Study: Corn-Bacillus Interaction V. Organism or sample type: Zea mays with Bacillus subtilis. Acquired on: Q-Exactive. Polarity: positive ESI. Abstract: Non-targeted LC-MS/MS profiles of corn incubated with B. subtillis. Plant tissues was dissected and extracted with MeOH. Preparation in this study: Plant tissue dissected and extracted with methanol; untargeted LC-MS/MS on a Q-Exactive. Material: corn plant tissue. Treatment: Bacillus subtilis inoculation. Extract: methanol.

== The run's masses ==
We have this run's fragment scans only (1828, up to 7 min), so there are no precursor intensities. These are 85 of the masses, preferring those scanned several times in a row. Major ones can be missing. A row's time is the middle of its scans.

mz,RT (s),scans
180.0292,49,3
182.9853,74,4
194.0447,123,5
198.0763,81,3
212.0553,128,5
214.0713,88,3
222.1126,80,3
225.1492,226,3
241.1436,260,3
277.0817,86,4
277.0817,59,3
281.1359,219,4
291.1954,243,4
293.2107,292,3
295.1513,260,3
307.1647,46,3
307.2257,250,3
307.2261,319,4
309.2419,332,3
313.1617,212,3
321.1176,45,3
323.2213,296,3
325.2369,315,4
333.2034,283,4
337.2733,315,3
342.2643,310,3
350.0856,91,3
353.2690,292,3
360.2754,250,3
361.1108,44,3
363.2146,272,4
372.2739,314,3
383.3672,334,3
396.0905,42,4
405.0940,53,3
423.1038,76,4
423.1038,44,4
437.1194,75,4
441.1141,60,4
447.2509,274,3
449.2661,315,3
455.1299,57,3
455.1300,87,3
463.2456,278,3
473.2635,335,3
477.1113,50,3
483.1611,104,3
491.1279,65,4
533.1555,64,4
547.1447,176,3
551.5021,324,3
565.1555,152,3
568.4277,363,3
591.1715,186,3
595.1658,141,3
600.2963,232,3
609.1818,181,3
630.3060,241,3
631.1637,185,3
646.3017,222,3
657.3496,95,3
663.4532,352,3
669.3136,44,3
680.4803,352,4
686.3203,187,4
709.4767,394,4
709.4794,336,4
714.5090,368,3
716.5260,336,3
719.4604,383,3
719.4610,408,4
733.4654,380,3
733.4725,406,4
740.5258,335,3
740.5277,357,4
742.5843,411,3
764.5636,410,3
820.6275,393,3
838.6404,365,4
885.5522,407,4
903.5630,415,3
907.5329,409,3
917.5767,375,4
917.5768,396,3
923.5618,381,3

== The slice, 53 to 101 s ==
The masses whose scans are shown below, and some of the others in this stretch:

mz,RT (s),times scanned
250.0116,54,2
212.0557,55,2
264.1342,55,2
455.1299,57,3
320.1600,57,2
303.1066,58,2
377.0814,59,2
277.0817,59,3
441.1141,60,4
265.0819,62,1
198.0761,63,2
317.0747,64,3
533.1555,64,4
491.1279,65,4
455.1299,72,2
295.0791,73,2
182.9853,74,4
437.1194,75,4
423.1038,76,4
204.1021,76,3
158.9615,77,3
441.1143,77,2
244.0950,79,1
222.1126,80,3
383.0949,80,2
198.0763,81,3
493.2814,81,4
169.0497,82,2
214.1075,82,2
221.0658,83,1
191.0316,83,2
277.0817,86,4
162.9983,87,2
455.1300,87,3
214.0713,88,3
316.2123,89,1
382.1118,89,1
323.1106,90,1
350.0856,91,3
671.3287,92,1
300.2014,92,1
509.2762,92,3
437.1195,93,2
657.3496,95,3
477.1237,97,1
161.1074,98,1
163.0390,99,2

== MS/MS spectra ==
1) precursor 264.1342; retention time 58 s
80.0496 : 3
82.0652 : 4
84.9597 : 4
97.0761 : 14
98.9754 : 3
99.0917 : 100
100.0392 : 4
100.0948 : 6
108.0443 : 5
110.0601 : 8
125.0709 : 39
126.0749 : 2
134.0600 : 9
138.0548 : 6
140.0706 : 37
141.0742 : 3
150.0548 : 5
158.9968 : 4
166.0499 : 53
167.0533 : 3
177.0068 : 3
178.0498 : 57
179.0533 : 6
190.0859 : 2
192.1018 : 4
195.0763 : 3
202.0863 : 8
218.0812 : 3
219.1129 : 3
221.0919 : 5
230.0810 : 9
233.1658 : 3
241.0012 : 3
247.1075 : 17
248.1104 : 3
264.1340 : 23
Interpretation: Likely formula C13H17N3O3 ([M+H]+, ion C13H18N3O3+). (p = 0.86).
Assigned peaks:
264.1340 C13H18N3O3+ precursor
247.1075 C13H15N2O3+
221.0919 C11H13N2O3+
202.0863 C12H12NO2+
178.0498 C9H8NO3+
166.0499 C8H8NO3+
150.0548 C8H8NO2+
140.0706 C7H10NO2+
138.0548 C7H8NO2+
134.0600 C8H8NO+
125.0709 C6H9N2O+
110.0601 C6H8NO+
108.0443 C6H6NO+
99.0917 C5H11N2+
97.0761 C5H9N2+

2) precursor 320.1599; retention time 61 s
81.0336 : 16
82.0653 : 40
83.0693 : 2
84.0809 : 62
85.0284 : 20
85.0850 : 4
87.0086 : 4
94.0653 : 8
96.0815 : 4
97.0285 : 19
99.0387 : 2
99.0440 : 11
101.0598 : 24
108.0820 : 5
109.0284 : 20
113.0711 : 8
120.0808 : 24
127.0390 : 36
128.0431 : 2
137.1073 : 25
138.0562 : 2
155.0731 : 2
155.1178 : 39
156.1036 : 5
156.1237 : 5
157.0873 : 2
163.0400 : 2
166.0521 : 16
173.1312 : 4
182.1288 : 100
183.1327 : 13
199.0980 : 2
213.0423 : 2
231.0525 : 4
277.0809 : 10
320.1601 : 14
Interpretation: Ion C16H22N3O4+; neutral C16H21N3O4, RDBE 8; structure open.
Assigned peaks:
320.1601 C16H22N3O4+ precursor
182.1288 C9H16N3O+
166.0521 C11H6N2+•
155.1178 C8H15N2O+
137.1073 C8H13N2+
127.0390 C6H7O3+
120.0808 C8H10N+
113.0711 C5H9N2O+
109.0284 C6H5O2+
101.0598 C5H9O2+
99.0440 C5H7O2+
97.0285 C5H5O2+
96.0815 C6H10N+
94.0653 C6H8N+
87.0086 C3H3O3+
85.0284 C4H5O2+
84.0809 C5H10N+
82.0653 C5H8N+
81.0336 C5H5O+

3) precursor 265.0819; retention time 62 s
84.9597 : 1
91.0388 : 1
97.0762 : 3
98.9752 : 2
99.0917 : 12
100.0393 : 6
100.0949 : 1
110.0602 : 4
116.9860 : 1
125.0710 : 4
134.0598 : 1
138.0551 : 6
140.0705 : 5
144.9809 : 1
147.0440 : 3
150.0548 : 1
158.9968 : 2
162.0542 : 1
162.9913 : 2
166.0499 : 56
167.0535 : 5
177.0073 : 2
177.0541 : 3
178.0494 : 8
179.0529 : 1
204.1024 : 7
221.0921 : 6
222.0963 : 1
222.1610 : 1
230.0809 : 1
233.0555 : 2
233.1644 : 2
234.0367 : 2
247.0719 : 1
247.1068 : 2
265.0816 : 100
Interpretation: Likely formula C12H12N2O5 ([M+H]+, ion C12H13N2O5+). (p = 0.75).
Assigned peaks:
265.0816 C12H13N2O5+ precursor
221.0921 C11H13N2O3+
178.0494 C9H8NO3+
177.0541 C10H9O3+
166.0499 C8H8NO3+
147.0440 C9H7O2+
140.0705 C7H10NO2+
138.0551 C7H8NO2+
125.0710 C6H9N2O+
110.0602 C6H8NO+
100.0393 C4H6NO2+
97.0762 C5H9N2+

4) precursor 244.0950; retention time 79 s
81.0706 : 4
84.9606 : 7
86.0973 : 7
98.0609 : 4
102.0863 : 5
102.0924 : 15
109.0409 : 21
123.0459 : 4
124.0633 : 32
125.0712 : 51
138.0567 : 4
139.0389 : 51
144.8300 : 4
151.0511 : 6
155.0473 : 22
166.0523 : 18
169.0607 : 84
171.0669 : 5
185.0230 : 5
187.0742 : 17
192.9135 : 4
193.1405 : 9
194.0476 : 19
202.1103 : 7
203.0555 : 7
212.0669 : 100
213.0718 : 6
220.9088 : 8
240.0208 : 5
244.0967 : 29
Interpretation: Ion formula C12H15NNaO3+; adduct and structure open. This ion alone may not settle the call.

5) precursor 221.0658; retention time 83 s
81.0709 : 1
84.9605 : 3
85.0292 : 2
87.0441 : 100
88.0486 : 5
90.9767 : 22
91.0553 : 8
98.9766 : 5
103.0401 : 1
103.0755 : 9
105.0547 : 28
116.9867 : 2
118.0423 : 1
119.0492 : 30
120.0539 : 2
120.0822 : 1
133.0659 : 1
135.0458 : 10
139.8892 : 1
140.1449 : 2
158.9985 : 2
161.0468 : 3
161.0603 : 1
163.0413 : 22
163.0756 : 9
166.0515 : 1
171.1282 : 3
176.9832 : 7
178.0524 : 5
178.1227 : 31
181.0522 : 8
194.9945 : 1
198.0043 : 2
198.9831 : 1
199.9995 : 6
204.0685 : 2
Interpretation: Ion formula C8H13O7+; adduct and structure open. This ion alone may not settle the call. (p = 0.95).
Assigned peaks:
105.0547 C4H9O3+
103.0755 C5H11O2+
87.0441 C4H7O2+

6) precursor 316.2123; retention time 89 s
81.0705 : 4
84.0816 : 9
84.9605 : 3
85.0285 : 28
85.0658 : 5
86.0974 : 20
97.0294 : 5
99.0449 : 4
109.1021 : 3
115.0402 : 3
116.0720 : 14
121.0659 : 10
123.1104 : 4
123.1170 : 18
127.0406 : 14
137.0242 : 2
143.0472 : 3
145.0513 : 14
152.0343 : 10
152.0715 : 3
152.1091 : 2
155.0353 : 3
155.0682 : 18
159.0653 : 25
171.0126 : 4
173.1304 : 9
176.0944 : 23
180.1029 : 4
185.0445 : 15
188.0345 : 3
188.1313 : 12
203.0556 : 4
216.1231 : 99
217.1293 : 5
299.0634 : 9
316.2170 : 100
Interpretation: Low-mass fragments fit 123.1170 C9H15+, 85.0285 C4H5O2+, 84.0816 C5H10N+. Formula candidates: C16H30NO5+, score 0.14.

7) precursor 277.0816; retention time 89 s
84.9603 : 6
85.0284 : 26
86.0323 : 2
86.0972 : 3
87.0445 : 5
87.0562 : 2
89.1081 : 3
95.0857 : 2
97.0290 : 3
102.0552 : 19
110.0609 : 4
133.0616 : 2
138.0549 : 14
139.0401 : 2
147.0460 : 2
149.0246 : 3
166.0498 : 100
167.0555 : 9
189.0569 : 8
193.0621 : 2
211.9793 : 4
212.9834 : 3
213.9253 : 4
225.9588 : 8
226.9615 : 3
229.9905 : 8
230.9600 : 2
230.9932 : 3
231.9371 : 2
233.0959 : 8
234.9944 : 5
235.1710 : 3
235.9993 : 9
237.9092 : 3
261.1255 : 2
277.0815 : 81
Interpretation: Low-mass fragments fit 102.0552 C4H8NO2+, 87.0445 C4H7O2+, 85.0284 C4H5O2+. Formula candidates: C13H13N2O5+, score 0.41.

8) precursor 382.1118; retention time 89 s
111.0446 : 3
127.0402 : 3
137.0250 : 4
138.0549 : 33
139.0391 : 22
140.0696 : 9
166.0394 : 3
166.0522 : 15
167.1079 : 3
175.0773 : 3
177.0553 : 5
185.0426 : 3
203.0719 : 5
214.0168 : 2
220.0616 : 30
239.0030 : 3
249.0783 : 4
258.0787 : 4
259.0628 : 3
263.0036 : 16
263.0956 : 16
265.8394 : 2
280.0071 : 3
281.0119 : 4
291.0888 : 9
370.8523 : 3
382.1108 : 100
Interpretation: Low-mass fragments fit 139.0391 C7H7O3+, 111.0446 C6H7O2+.

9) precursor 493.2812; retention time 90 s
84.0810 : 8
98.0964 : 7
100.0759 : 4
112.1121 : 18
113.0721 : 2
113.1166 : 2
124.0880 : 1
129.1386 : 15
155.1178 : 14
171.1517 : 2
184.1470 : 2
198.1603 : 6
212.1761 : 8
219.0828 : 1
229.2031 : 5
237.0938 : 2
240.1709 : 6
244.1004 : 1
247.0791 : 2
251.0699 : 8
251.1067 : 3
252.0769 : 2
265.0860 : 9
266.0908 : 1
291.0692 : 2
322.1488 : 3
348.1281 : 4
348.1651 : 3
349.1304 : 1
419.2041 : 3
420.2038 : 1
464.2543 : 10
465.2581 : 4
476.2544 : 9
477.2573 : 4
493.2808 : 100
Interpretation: [M+H]+ of C28H36N4O4; a weak lead is O=C1C2c3cc(ccc3OC2c2ccc(O)cc2)C2CC(O)=NCCCN1CCCCNCCCN2 or something close to it. (p = 0.52). Likely class: 2-arylbenzofuran flavonoids.
Assigned peaks:
493.2808 C28H37N4O4+ precursor
476.2544 C28H34N3O4+
464.2543 C27H34N3O4+
265.0860 C17H13O3+
252.0769 C14H10N3O2+
251.1067 C17H15O2+
251.0699 C16H11O3+
240.1709 C12H22N3O2+
229.2031 C11H25N4O+
212.1761 C11H22N3O+
198.1603 C10H20N3O+
155.1178 C8H15N2O+
129.1386 C7H17N2+
112.1121 C7H14N+
100.0759 C5H10NO+
98.0964 C6H12N+
84.0810 C5H10N+
Ranked candidates for C28H36N4O4 [M+H]+:
O=C1C2c3cc(ccc3OC2c2ccc(O)cc2)C2CC(O)=NCCCN1CCCCNCCCN2 0.42
O=C1CC2NCCCNCCCCN(CCCN1)C(=O)C1c3c(cccc32)OC1c1ccc(O)cc1 0.13
O=C1CC2NCCCNCCCCN(CCCN1)C(=O)C=Cc1ccc(O)c(c1)Oc1ccc2cc1 0.06
none of these 0.39

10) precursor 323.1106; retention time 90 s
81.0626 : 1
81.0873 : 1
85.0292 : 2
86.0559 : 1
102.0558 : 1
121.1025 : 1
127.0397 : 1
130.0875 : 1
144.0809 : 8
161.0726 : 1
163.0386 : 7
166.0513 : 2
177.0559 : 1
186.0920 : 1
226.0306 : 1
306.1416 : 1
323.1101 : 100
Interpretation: Tentative composition C14H20NaO7+. This ion alone may not settle the call.

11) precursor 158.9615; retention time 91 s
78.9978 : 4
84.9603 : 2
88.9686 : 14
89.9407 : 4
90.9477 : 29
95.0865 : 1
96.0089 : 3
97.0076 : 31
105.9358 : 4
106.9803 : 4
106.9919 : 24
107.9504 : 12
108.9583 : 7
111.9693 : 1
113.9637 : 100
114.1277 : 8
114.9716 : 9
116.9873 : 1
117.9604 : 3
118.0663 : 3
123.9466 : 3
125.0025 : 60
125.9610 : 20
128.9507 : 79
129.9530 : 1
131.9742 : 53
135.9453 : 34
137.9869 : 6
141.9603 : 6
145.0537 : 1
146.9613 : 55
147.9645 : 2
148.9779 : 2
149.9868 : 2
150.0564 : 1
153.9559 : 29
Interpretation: Likely salt cluster ion. (p = 0.80)

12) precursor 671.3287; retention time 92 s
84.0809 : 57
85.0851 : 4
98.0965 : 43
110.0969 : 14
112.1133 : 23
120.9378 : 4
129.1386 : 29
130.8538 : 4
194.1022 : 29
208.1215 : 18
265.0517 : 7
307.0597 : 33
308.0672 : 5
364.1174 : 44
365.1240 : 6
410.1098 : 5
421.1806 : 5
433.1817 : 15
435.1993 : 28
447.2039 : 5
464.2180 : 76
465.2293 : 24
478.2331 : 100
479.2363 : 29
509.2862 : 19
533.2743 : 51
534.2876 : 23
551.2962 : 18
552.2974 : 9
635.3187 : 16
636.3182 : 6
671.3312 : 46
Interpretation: Low-mass fragments fit 129.1386 C7H17N2+, 110.0969 C7H12N+, 98.0965 C6H12N+, 84.0809 C5H10N+.

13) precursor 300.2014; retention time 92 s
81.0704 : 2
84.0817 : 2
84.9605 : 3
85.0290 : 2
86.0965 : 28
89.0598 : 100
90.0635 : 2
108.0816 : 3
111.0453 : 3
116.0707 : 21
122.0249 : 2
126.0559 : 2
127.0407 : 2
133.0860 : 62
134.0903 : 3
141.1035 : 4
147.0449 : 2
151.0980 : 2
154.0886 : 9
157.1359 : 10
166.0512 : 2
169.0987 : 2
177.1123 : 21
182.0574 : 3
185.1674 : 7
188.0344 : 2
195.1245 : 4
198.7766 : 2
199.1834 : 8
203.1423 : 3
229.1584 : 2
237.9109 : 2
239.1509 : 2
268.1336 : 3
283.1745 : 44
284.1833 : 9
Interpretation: Ion formula C12H30NO7+; adduct and structure open. (p = 1.00). Likely class: Organooxygen compounds.
Assigned peaks:
283.1745 C12H27O7+
133.0860 C6H13O3+
89.0598 C4H9O2+

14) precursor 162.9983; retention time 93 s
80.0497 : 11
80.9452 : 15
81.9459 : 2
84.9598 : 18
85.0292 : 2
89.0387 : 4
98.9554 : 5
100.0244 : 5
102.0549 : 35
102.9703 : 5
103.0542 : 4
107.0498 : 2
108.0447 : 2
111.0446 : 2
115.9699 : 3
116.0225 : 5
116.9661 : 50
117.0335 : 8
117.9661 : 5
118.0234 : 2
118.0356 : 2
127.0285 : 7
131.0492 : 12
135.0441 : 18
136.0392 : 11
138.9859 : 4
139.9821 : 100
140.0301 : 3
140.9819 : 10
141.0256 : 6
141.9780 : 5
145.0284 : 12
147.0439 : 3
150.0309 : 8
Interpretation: Likely inorganic or metal-containing ion. (p = 0.80)

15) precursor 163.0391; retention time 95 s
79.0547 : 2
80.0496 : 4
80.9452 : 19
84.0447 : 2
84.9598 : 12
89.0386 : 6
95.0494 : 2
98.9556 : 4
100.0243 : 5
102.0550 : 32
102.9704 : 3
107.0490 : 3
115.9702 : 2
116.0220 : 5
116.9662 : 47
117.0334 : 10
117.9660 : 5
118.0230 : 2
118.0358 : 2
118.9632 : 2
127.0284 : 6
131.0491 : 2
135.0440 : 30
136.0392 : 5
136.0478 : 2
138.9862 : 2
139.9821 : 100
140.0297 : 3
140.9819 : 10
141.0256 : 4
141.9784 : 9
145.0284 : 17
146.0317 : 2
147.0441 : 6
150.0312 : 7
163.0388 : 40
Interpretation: Tentative composition C9H7O3+. Some main peaks are unassigned, so the spectrum may be mixed.

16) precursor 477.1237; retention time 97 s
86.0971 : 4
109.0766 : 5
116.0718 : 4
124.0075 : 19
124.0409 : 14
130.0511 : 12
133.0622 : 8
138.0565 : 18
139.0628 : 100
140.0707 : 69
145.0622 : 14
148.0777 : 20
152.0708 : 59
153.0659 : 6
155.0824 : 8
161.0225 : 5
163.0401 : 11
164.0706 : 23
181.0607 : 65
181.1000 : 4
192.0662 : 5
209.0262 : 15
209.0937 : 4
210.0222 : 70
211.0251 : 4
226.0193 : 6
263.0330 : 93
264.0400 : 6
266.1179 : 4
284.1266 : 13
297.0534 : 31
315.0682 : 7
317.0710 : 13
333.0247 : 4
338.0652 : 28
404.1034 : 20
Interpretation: Low-mass fragments fit 153.0659 C7H9N2O2+, 152.0708 C8H10NO2+, 140.0707 C7H10NO2+.

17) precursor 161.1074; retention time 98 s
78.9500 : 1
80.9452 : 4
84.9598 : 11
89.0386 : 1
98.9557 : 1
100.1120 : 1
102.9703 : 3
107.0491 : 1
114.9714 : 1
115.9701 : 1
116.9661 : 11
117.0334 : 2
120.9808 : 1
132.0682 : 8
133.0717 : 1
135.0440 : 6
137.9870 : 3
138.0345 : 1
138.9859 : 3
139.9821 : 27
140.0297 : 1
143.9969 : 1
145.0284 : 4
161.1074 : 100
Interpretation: Ion formula C10H13N2+; adduct and structure open. A better scan would help confirm this.

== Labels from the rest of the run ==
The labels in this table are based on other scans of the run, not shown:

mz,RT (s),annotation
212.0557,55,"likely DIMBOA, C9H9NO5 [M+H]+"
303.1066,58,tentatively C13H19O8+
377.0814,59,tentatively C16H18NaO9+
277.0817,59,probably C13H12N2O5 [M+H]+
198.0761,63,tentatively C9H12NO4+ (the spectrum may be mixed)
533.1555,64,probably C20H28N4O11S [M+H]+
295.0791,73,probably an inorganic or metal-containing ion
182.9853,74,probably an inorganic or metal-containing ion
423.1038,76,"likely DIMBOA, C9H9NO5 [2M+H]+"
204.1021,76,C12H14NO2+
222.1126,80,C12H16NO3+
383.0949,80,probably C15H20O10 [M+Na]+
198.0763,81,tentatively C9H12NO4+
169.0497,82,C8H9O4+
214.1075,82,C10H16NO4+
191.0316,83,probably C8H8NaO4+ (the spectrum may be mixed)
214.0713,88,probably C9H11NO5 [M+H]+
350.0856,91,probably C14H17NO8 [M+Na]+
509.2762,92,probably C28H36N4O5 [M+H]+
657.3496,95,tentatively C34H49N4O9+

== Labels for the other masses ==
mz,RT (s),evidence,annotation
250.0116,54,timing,probably [M+K]+ of the molecule that gives 212.0557 (likely DIMBOA)
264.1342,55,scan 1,probably C13H17N3O3 [M+H]+
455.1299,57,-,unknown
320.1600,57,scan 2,C16H22N3O4+
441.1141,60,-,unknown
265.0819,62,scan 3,probably C12H12N2O5 [M+H]+
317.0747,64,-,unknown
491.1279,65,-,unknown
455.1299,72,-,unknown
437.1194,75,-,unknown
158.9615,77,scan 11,probably a salt cluster ion
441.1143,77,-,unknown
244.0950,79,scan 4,probably C12H15NNaO3+
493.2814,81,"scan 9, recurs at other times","tentatively O=C1C2c3cc(ccc3OC2c2ccc(O)cc2)C2CC(O)=NCCCN1CCCCNCCCN2 or an isomer, C28H36N4O4 [M+H]+ (perhaps background, or a peak's tail)"
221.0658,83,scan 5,probably C8H13O7+
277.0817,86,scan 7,unknown
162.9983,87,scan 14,probably an inorganic or metal-containing ion
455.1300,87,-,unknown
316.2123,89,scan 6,unknown
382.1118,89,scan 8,unknown
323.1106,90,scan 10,tentatively C14H20NaO7+
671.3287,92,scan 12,unknown
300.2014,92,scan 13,C12H30NO7+
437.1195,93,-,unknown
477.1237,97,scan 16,unknown
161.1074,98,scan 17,probably C10H13N2+
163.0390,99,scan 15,tentatively C9H7O3+ (the spectrum may be mixed)

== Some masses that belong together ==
- At 55 s, 2 masses probably come from one molecule, likely DIMBOA (C9H9NO5): 212.0557 [M+H]+ and 250.0116 [M+K]+.